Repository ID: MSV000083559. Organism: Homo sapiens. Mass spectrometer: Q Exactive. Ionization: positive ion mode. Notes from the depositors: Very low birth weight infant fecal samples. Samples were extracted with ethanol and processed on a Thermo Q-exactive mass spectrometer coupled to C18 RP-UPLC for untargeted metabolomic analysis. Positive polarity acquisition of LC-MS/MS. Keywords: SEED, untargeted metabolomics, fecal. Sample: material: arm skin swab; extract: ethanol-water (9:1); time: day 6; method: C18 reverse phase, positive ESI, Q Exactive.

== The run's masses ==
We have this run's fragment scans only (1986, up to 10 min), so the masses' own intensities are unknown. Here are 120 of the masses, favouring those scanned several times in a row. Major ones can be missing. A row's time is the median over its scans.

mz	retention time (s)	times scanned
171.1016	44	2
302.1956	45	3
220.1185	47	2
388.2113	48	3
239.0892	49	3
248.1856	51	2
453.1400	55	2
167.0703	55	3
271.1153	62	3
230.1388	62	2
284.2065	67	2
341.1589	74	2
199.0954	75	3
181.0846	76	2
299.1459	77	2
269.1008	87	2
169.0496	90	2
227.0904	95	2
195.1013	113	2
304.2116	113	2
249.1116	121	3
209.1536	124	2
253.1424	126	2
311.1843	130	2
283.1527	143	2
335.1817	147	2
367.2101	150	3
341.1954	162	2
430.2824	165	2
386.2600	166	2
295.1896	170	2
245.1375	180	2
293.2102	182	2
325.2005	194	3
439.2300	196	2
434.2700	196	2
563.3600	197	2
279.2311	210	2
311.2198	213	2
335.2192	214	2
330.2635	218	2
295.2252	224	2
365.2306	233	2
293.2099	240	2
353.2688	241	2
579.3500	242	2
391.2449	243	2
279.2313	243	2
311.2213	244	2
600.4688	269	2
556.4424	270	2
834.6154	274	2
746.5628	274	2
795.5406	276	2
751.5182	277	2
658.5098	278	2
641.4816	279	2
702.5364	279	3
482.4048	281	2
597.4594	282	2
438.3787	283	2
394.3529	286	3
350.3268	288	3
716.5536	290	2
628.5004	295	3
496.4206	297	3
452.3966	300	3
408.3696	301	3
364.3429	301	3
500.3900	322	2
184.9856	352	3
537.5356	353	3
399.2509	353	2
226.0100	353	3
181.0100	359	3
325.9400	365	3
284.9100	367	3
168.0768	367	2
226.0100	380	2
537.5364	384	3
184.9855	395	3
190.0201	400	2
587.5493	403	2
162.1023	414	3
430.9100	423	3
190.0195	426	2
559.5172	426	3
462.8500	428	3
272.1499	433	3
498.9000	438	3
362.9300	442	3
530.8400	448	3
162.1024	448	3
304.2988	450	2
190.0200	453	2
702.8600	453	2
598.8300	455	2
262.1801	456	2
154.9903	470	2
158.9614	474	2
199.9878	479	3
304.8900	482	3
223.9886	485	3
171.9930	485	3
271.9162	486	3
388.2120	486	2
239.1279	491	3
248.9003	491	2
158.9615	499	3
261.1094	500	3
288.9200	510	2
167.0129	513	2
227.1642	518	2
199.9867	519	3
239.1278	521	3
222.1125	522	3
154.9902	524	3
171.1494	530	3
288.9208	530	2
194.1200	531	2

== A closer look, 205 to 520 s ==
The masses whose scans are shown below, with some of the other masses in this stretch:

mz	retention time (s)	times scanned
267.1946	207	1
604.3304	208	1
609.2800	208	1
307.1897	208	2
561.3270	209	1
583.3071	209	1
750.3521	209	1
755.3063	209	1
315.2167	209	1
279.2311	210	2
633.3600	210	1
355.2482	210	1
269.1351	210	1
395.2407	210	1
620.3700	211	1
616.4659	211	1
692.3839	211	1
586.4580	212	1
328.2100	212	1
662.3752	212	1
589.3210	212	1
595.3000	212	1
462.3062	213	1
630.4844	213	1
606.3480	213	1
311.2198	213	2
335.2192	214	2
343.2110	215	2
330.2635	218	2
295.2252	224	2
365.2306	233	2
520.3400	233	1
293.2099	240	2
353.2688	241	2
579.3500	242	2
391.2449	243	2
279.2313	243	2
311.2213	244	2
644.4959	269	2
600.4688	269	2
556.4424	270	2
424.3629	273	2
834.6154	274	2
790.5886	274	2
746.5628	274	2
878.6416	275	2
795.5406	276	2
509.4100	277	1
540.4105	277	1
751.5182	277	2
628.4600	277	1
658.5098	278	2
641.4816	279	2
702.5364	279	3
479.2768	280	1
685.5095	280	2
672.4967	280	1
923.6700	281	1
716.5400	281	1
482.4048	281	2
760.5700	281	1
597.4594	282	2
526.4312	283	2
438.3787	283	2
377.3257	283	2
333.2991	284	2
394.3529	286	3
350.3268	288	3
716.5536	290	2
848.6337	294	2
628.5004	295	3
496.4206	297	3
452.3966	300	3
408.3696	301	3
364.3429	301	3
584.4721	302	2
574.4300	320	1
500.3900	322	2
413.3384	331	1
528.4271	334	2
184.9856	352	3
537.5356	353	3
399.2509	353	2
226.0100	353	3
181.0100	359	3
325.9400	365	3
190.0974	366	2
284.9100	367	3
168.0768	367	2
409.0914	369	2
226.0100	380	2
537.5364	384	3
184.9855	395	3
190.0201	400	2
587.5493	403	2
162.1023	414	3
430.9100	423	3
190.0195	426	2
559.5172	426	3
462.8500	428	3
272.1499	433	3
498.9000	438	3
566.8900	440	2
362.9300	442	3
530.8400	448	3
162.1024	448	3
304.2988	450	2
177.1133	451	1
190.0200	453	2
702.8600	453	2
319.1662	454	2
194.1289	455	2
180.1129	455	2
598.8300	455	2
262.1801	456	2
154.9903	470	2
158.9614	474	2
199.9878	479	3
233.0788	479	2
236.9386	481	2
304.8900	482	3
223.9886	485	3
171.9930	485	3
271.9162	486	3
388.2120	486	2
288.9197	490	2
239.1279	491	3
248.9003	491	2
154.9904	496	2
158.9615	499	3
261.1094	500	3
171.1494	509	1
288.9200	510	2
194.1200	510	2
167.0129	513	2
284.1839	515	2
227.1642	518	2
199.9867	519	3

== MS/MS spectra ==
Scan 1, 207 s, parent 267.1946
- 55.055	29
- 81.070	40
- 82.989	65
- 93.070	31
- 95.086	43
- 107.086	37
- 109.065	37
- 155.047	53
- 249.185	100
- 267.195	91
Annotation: Mass differences fit H2O to 249.185. C16H27O3+; most likely C16H26O3 as [M+H]+. No structure assigned. (p = 0.84)

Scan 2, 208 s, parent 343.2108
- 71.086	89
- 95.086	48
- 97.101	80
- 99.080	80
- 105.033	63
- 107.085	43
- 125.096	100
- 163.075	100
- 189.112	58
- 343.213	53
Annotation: Best ion formula, uncertain: C18H31O6+. This scan alone may not settle the call. (p = 0.82)

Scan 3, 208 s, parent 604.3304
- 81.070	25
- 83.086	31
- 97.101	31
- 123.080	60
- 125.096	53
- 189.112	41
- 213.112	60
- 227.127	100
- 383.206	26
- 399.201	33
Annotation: C29H50NO12+; most likely C29H46O12 as [M+NH4]+. No structure assigned. This scan alone may not settle the call. (p = 0.82)

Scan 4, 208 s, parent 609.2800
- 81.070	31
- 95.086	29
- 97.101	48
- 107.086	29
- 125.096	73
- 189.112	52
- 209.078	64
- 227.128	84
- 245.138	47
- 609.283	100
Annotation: By mass alone: 107.086 C8H11+, 97.101 C7H13+, 95.086 C7H11+, 81.070 C6H9+.

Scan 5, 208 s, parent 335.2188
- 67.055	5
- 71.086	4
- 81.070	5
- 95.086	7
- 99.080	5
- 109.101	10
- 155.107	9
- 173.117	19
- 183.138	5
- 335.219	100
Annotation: By mass alone: 109.101 C8H13+, 95.086 C7H11+, 81.070 C6H9+, 71.086 C5H11+, 67.055 C5H7+. Ranked ion formulas (unconfirmed): C15H31N2O6+, score 0.74; C18H32NaO4+, score 0.10. If right, neutral C15H30N2O6, [M+H]+.

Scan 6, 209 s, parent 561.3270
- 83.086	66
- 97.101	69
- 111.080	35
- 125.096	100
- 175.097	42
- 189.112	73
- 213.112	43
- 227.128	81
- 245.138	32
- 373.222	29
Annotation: Best ion formula, uncertain: C28H49O11+.

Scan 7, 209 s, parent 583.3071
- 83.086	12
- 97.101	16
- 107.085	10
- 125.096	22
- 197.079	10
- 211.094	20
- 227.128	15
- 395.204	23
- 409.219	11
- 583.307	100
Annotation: Best ion formula, uncertain: C28H48NaO11+. (p = 0.57)

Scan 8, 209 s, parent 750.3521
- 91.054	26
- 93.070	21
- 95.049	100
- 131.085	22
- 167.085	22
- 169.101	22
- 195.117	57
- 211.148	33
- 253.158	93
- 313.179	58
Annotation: C34H56NO17+; most likely C34H52O17 as [M+NH4]+. No structure assigned. (p = 0.75)

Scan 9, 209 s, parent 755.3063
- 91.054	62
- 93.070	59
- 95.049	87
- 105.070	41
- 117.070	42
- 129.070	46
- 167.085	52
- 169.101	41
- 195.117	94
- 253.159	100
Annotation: Appears at about the same time as scan 8, and the two masses fit one molecule, C34H52O17, as [M+NH4]+ there and [M+Na]+ here. The ion is then C34H52NaO17+.

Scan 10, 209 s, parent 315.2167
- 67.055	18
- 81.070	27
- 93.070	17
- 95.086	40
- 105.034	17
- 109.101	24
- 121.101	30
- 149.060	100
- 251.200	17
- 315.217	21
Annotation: Mass differences fit CH2O2 + H2O to 251.200. C17H31O5+; most likely C17H30O5 as [M+H]+. No structure assigned. (p = 0.82)

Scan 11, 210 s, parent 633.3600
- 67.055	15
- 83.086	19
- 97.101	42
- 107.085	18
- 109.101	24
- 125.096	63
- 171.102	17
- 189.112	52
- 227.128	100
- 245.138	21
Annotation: Composition C30H53N2O12+; not identified further. This ion alone may not settle the call. (p = 0.91)

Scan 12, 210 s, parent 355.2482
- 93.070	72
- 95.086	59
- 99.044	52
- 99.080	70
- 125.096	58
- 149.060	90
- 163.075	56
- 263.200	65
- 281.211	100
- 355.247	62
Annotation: Best ion formula, uncertain: C20H35O5+. (p = 0.79)

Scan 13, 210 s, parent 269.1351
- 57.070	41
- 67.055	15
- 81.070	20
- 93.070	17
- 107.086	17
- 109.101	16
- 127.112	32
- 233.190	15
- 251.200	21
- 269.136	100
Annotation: Best ion formula, uncertain: C12H22NaO5+. (p = 0.59)

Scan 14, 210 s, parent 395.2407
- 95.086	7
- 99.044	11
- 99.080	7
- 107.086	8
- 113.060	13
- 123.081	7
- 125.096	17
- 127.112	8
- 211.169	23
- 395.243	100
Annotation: Best ion formula, uncertain: C20H36NaO6+. This ion alone may not settle the call. (p = 0.61)

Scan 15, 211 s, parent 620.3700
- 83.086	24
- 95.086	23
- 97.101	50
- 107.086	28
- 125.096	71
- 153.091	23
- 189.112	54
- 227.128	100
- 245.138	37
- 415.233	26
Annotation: By mass alone: 107.086 C8H11+, 97.101 C7H13+, 95.086 C7H11+, 83.086 C6H11+.

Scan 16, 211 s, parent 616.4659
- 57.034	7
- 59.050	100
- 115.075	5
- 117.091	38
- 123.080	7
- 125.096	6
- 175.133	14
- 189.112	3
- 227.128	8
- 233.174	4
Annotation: Likely PPG (10), CC(O)COC(C)COC(C)COC(C)COC(C)COC(C)COC(C)COC(C)COC(C)COC(C)CO (C30H62O11, [M+NH4]+). (p = 0.78). Likely class: Organooxygen compounds.
Candidates for C30H62O11 [M+NH4]+, with the chance of each:
PPG (10), CC(O)COC(C)COC(C)COC(C)COC(C)COC(C)COC(C)COC(C)COC(C)COC(C)CO (0.78)
CC(O)COC(C)COC(C)COC(C)COC(C)COCC(C)OCC(C)OCC(C)OCC(C)OCC(C)O (0.06)
not listed (0.16)

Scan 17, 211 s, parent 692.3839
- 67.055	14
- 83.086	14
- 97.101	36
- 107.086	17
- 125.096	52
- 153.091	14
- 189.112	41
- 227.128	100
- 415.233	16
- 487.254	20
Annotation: By mass alone: 107.086 C8H11+, 97.101 C7H13+, 83.086 C6H11+, 67.055 C5H7+. Ranked ion formulas (unconfirmed): C33H58NO14+, score 0.23.

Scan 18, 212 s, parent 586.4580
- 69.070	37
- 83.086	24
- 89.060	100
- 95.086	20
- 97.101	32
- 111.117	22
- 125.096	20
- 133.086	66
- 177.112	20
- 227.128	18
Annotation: By mass alone: 111.117 C8H15+, 97.101 C7H13+, 89.060 C4H9O2+, 83.086 C6H11+, 69.070 C5H9+.

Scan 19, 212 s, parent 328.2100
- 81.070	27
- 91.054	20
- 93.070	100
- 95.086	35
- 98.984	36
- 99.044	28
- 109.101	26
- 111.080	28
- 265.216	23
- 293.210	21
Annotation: C17H30NO5+; most likely C17H26O5 as [M+NH4]+. No structure assigned. (p = 0.87)

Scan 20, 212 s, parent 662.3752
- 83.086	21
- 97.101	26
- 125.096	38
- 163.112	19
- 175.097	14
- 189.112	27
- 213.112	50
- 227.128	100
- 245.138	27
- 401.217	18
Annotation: Best ion formula, uncertain: C32H56NO13+. (p = 0.78)

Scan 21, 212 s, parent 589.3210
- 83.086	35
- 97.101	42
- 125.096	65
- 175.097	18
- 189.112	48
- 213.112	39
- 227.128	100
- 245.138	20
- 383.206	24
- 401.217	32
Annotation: Best ion formula, uncertain: C29H49O12+.

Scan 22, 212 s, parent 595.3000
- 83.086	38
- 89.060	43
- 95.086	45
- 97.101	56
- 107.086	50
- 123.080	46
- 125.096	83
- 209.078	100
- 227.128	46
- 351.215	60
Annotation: By mass alone: 107.086 C8H11+, 97.101 C7H13+, 95.086 C7H11+, 89.060 C4H9O2+, 83.086 C6H11+.

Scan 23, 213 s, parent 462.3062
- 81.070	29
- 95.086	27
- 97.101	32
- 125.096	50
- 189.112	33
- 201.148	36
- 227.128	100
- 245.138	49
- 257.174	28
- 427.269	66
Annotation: Mass differences fit H2O + NH3 to 427.269. C23H44NO8+; most likely C23H40O8 as [M+NH4]+. No structure assigned. (p = 0.76)

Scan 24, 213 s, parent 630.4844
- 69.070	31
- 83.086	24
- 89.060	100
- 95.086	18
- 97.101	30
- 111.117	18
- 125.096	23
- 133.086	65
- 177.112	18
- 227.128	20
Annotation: By mass alone: 97.101 C7H13+, 95.086 C7H11+, 89.060 C4H9O2+, 83.086 C6H11+, 69.070 C5H9+.

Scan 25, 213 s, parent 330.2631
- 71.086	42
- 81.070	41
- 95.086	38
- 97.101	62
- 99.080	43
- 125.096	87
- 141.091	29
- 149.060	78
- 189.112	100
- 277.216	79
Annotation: C18H36NO4+; most likely C18H32O4 as [M+NH4]+. No structure assigned. This scan alone may not settle the call. (p = 0.91)

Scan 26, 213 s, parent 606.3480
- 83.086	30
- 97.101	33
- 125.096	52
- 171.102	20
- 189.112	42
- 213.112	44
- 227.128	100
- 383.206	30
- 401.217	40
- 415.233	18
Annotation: Best ion formula, uncertain: C29H52NO12+.

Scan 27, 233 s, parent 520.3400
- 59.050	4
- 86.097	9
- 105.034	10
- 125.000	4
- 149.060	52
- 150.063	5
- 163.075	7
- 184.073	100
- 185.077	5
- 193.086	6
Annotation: Composition C26H51NO7P+; not identified further. (p = 1.00) Likely class: Glycerophospholipids.

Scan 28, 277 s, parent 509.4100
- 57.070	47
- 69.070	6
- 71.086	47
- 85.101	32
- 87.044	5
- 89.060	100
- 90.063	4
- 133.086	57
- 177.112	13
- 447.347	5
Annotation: By mass alone: 89.060 C4H9O2+, 85.101 C6H13+, 71.086 C5H11+, 69.070 C5H9+, 57.070 C4H9+.

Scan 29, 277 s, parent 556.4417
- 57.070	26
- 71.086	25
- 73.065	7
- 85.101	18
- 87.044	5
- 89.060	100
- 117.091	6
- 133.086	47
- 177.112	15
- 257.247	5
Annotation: Likely Octaethylene glycol monododecyl ether, CCCCCCCCCCCCOCCOCCOCCOCCOCCOCCOCCOCCO or a close isomer (C28H58O9, [M+NH4]+). (p = 0.74) Likely class: Organooxygen compounds.

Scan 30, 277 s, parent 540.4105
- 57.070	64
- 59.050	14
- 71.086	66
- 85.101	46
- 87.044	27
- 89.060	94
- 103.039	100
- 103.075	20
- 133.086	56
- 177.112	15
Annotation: Tentatively CCCCCCCCCCCCCOCCOCCOCCOCCOCCOCCOCC(=O)O or a related isomer (C27H54O9, [M+NH4]+). (p = 0.67) Likely class: Carboxylic acids and derivatives.

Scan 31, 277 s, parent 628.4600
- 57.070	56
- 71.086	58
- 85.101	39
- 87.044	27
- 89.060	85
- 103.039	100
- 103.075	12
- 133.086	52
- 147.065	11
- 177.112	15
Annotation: Tentatively CCCCCCCCCCCCCOCCOCCOCCOCCOCCOCCOCCOCCOCC(=O)O or a related isomer (C31H62O11, [M+NH4]+). (p = 0.57) Likely class: Carboxylic acids and derivatives.

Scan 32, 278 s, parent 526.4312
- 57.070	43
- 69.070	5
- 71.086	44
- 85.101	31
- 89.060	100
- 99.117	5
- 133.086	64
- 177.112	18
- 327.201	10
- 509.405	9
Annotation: Tentatively CCCCCCCCCCCCCOCCOCCOCCOCCOCCOCCOCCO or a related isomer (C27H56O8, [M+NH4]+). (p = 0.69) Likely class: Organooxygen compounds.

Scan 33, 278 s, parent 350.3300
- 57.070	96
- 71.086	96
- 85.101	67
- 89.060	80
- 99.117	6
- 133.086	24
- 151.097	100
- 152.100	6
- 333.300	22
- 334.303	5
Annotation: By mass alone: 99.117 C7H15+, 89.060 C4H9O2+, 85.101 C6H13+, 71.086 C5H11+, 57.070 C4H9+.

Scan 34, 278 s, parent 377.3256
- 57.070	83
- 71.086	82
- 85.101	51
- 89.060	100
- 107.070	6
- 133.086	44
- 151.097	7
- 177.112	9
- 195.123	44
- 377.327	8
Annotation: Tentatively 2-[2-[2-(2-tridecoxyethoxy)ethoxy]ethoxy]ethanol, CCCCCCCCCCCCCOCCOCCOCCOCCO or a related isomer (C21H44O5, [M+H]+). (p = 0.58) Likely class: Organooxygen compounds.

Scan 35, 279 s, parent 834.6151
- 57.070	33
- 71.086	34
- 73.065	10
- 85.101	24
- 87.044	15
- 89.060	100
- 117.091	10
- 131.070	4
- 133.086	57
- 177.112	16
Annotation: C41H88NO15+; most likely C41H84O15 as [M+NH4]+. No structure assigned. (p = 0.83). Likely class: Organooxygen compounds.
Candidates for C41H84O15 [M+NH4]+, with the chance of each:
CCCCCCCCCCCCCOCCOCCOCCOCCOCCOCCOCCOCCOCCOCCOCCOCCOCCOCCO (0.28)
CC(C)CCCCCCCCCCOCCOCCOCCOCCOCCOCCOCCOCCOCCOCCOCCOCCOCCOCCO (0.06)
not listed (0.66)

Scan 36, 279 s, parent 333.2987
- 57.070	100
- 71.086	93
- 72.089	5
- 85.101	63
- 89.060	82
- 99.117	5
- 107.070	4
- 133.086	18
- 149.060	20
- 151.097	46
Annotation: Tentatively 2-[2-(2-tridecoxyethoxy)ethoxy]ethanol, CCCCCCCCCCCCCOCCOCCOCCO or a related isomer (C19H40O4, [M+H]+). (p = 0.65) Likely class: Organooxygen compounds.

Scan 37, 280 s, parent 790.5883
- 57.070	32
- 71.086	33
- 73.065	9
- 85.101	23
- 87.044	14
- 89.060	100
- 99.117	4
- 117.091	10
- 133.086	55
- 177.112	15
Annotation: C39H84NO14+; most likely C39H80O14 as [M+NH4]+. No structure assigned. (p = 0.90). Likely class: Organooxygen compounds.
Candidates for C39H80O14 [M+NH4]+, with the chance of each:
CCCCCCCCCCCCCOCCOCCOCCOCCOCCOCCOCCOCCOCCOCCOCCOCCOCCO (0.26)
CC(C)CCCCCCCCCCOCCOCCOCCOCCOCCOCCOCCOCCOCCOCCOCCOCCOCCO (0.05)
not listed (0.69)

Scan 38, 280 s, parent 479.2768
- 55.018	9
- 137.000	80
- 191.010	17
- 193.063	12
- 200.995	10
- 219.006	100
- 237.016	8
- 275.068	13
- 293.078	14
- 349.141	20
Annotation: By mass alone: 55.018 C3H3O+. Ranked ion formulas (unconfirmed): C23H44O8P+, score 0.48.

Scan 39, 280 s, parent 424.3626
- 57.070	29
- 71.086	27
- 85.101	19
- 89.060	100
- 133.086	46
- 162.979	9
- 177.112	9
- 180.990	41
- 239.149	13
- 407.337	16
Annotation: Mass differences fit NH3 to 407.337. Tentatively Laureth-5, CCCCCCCCCCCCOCCOCCOCCOCCOCCO or a related isomer (C22H46O6, [M+NH4]+). (p = 0.57) Likely class: Organooxygen compounds.

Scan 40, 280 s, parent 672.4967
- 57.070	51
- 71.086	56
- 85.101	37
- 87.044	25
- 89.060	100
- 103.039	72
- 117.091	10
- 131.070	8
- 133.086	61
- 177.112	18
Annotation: By mass alone: 103.039 C4H7O3+, 89.060 C4H9O2+, 85.101 C6H13+, 71.086 C5H11+, 57.070 C4H9+.

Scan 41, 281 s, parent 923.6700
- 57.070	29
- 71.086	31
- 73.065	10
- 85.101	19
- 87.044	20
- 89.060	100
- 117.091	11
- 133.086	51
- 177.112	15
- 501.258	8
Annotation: C45H96NO17+; most likely C45H92O17 as [M+NH4]+. No structure assigned. The selected precursor is its M+1 isotope peak. (p = 0.84)

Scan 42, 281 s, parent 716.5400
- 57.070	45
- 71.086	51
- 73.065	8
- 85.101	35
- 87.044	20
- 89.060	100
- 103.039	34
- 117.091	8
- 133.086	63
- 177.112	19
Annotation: By mass alone: 103.039 C4H7O3+, 89.060 C4H9O2+, 85.101 C6H13+, 71.086 C5H11+, 57.070 C4H9+.

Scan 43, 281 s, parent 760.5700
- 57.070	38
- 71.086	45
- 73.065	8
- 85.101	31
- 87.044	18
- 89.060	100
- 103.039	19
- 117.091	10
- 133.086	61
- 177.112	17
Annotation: By mass alone: 103.039 C4H7O3+, 89.060 C4H9O2+, 85.101 C6H13+, 71.086 C5H11+, 57.070 C4H9+.

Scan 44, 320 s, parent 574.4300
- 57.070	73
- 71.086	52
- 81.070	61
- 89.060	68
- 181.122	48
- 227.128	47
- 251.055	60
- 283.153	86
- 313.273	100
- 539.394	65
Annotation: C31H60NO8+; most likely C31H56O8 as [M+NH4]+. No structure assigned. (p = 0.93)

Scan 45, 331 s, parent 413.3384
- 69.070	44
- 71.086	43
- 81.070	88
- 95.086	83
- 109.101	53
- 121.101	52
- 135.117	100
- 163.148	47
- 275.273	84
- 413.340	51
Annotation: Composition C28H45O2+; not identified further. (p = 0.96)

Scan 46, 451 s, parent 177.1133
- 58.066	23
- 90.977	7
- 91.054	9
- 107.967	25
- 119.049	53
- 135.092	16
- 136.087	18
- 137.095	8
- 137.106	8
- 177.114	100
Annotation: Composition C9H13N4+; not identified further.

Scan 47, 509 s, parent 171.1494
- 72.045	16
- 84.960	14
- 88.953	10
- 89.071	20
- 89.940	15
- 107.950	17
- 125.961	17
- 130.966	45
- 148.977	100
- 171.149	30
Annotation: Best ion formula, uncertain: C9H19N2O+. Some main peaks are unassigned, so the spectrum may be mixed.

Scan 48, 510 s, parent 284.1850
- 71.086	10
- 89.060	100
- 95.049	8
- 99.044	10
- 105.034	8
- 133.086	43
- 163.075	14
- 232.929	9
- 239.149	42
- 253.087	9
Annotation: Composition C15H26NO4+; not identified further. This scan alone may not settle the call. (p = 0.91)

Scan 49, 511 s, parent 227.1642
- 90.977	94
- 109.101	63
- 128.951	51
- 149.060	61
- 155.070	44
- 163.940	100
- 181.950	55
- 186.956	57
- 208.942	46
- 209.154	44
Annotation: Mass differences fit H2O to 209.154. C13H23O3+; most likely C13H22O3 as [M+H]+. No structure assigned. Some main peaks are unassigned, so the spectrum may be mixed.

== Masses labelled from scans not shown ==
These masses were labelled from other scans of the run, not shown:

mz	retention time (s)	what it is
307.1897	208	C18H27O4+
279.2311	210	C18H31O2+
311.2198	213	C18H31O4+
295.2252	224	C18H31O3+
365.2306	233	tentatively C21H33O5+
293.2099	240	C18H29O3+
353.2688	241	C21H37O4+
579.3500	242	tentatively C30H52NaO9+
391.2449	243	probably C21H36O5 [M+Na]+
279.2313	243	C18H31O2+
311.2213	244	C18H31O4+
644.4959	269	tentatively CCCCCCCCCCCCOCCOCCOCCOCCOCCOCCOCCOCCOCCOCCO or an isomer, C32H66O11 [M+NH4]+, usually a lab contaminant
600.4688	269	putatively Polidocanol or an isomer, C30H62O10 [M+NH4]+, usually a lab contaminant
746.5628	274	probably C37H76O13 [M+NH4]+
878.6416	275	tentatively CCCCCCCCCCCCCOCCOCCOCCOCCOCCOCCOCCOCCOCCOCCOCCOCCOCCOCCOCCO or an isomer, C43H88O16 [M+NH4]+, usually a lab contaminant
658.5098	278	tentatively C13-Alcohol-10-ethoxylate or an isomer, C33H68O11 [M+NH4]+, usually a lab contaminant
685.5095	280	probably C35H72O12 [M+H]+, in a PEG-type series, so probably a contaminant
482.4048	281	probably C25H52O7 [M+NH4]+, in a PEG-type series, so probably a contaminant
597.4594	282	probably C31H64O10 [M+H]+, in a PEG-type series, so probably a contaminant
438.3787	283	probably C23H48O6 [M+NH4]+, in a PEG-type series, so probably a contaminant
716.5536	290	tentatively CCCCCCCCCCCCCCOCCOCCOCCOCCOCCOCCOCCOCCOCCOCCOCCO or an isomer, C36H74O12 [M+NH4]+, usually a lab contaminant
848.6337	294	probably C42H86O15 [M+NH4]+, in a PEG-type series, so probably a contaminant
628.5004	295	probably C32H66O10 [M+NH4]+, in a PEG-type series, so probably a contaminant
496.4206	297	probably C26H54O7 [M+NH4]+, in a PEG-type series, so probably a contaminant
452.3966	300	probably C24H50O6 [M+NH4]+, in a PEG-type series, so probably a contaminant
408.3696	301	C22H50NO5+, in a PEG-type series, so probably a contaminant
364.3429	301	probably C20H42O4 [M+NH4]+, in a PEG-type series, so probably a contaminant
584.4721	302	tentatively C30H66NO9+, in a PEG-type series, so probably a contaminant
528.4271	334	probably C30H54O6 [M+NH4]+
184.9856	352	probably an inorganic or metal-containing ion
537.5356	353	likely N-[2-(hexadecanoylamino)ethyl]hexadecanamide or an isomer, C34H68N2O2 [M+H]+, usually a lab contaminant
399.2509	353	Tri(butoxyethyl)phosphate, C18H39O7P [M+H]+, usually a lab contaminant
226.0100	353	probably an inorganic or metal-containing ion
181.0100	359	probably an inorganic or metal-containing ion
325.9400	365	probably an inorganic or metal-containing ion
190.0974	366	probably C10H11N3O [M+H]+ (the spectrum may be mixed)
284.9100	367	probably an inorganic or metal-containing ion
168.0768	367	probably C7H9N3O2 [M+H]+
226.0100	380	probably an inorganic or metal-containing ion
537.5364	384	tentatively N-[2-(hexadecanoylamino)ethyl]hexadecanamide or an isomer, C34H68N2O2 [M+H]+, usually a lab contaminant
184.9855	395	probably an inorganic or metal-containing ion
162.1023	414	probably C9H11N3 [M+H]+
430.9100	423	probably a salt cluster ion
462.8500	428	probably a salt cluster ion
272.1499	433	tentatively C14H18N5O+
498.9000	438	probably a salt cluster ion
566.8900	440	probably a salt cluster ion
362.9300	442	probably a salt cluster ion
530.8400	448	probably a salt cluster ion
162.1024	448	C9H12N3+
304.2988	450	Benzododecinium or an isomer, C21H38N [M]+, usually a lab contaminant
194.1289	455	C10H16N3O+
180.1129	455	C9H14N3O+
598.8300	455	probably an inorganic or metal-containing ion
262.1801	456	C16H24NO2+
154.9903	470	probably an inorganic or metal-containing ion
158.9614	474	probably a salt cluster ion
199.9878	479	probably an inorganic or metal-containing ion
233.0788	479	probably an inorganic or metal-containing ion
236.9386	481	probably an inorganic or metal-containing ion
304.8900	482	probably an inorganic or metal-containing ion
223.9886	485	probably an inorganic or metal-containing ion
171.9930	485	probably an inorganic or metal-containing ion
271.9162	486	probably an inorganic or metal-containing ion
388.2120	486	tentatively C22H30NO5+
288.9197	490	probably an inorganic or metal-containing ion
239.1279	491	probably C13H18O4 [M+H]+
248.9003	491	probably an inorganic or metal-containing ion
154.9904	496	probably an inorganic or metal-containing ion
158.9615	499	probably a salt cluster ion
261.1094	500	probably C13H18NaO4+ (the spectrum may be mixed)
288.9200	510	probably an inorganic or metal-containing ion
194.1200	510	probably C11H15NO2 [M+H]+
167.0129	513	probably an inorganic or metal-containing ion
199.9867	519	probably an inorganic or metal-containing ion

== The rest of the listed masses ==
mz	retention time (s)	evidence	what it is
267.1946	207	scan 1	probably C16H26O3 [M+H]+
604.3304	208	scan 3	probably C29H46O12 [M+NH4]+
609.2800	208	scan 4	unknown
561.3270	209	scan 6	tentatively C28H49O11+
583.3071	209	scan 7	tentatively C28H48NaO11+
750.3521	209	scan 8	probably C34H52O17 [M+NH4]+
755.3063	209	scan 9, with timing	probably [M+Na]+ of the molecule that gives 750.3521 (C34H52O17)
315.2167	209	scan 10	probably C17H30O5 [M+H]+
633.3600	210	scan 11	probably C30H53N2O12+
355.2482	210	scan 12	tentatively C20H35O5+
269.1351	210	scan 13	tentatively C12H22NaO5+
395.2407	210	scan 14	tentatively C20H36NaO6+
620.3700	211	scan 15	unknown
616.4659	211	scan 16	likely PPG (10), C30H62O11 [M+NH4]+, usually a lab contaminant
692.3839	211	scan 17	unknown
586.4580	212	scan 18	unknown
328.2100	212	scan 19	probably C17H26O5 [M+NH4]+
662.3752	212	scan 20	tentatively C32H56NO13+
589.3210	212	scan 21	tentatively C29H49O12+
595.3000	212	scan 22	unknown
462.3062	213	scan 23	probably C23H40O8 [M+NH4]+
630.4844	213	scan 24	unknown
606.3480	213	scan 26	tentatively C29H52NO12+
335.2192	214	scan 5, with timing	probably [M+Na]+ of the molecule that gives 330.2635 (C18H32O4)
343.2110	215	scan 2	tentatively C18H31O6+
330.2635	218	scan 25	probably C18H32O4 [M+NH4]+
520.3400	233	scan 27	C26H51NO7P+
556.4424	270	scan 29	likely Octaethylene glycol monododecyl ether or an isomer, C28H58O9 [M+NH4]+, usually a lab contaminant
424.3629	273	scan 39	tentatively Laureth-5 or an isomer, C22H46O6 [M+NH4]+, usually a lab contaminant
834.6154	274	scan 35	probably C41H84O15 [M+NH4]+
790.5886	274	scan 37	probably C39H80O14 [M+NH4]+
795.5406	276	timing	probably [M+Na]+ of the molecule that gives 790.5886 (C39H80O14)
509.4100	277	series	probably an ethoxylated polymer, one of a series with steps of C2H4O
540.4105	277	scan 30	tentatively CCCCCCCCCCCCCOCCOCCOCCOCCOCCOCCOCC(=O)O or an isomer, C27H54O9 [M+NH4]+, usually a lab contaminant
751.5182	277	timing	probably [M+Na]+ of the molecule that gives 746.5628 (C37H76O13)
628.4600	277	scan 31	tentatively CCCCCCCCCCCCCOCCOCCOCCOCCOCCOCCOCCOCCOCC(=O)O or an isomer, C31H62O11 [M+NH4]+, usually a lab contaminant
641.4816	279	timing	probably [M+H]+ of the molecule that gives 658.5098 (tentatively C13-Alcohol-10-ethoxylate or an isomer), usually a lab contaminant
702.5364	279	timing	probably [M+NH4]+ of the molecule that gives 685.5095 (C35H72O12), in a PEG-type series, so probably a contaminant
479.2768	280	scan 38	unknown
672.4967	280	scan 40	unknown
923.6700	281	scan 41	perhaps an isotope peak of C45H96NO17+
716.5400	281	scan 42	unknown
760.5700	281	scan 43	unknown
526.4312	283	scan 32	tentatively CCCCCCCCCCCCCOCCOCCOCCOCCOCCOCCOCCO or an isomer, C27H56O8 [M+NH4]+, usually a lab contaminant
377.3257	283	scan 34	tentatively 2-[2-[2-(2-tridecoxyethoxy)ethoxy]ethoxy]ethanol or an isomer, C21H44O5 [M+H]+, usually a lab contaminant
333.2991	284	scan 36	tentatively 2-[2-(2-tridecoxyethoxy)ethoxy]ethanol or an isomer, C19H40O4 [M+H]+, usually a lab contaminant
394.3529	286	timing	probably [M+NH4]+ of the molecule that gives 377.3257 (C21H44O5), usually a lab contaminant
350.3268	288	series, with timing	probably [M+NH4]+ of the molecule that gives 333.2991 (tentatively 2-[2-(2-tridecoxyethoxy)ethoxy]ethanol or an isomer), usually a lab contaminant
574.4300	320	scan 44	probably C31H56O8 [M+NH4]+
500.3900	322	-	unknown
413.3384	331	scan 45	C28H45O2+
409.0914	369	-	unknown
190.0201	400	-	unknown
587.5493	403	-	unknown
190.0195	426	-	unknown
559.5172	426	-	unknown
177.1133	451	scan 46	probably C9H13N4+
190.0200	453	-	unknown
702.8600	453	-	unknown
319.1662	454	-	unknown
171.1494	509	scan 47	tentatively C9H19N2O+ (the spectrum may be mixed)
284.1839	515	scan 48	probably C15H26NO4+
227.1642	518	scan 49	probably C13H22O3 [M+H]+ (the spectrum may be mixed)

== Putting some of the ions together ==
- At 209 s, 2 masses probably come from one molecule, C34H52O17: 750.3521 [M+NH4]+ and 755.3063 [M+Na]+.
- At 218 s, 2 masses probably come from one molecule, C18H32O4: 330.2635 [M+NH4]+ and 335.2192 [M+Na]+.
- At 274 s, 2 masses probably come from one molecule, C39H80O14: 790.5886 [M+NH4]+ and 795.5406 [M+Na]+.
- At 274 s, 2 masses probably come from one molecule, C37H76O13: 746.5628 [M+NH4]+ and 751.5182 [M+Na]+.
- At 278 s, 2 masses probably come from one molecule, tentatively C13-Alcohol-10-ethoxylate or an isomer (C33H68O11), usually a lab contaminant: 658.5098 [M+NH4]+ and 641.4816 [M+H]+.
- At 280 s, 2 masses probably come from one molecule, C35H72O12, in a PEG-type series, so probably a contaminant: 685.5095 [M+H]+ and 702.5364 [M+NH4]+.
- At 283 s, 2 masses probably come from one molecule, tentatively 2-[2-[2-(2-tridecoxyethoxy)ethoxy]ethoxy]ethanol or an isomer (C21H44O5), usually a lab contaminant: 377.3257 [M+H]+ and 394.3529 [M+NH4]+.
- At 284 s, 2 masses probably come from one molecule, tentatively 2-[2-(2-tridecoxyethoxy)ethoxy]ethanol or an isomer (C19H40O4), usually a lab contaminant: 333.2991 [M+H]+ and 350.3268 [M+NH4]+.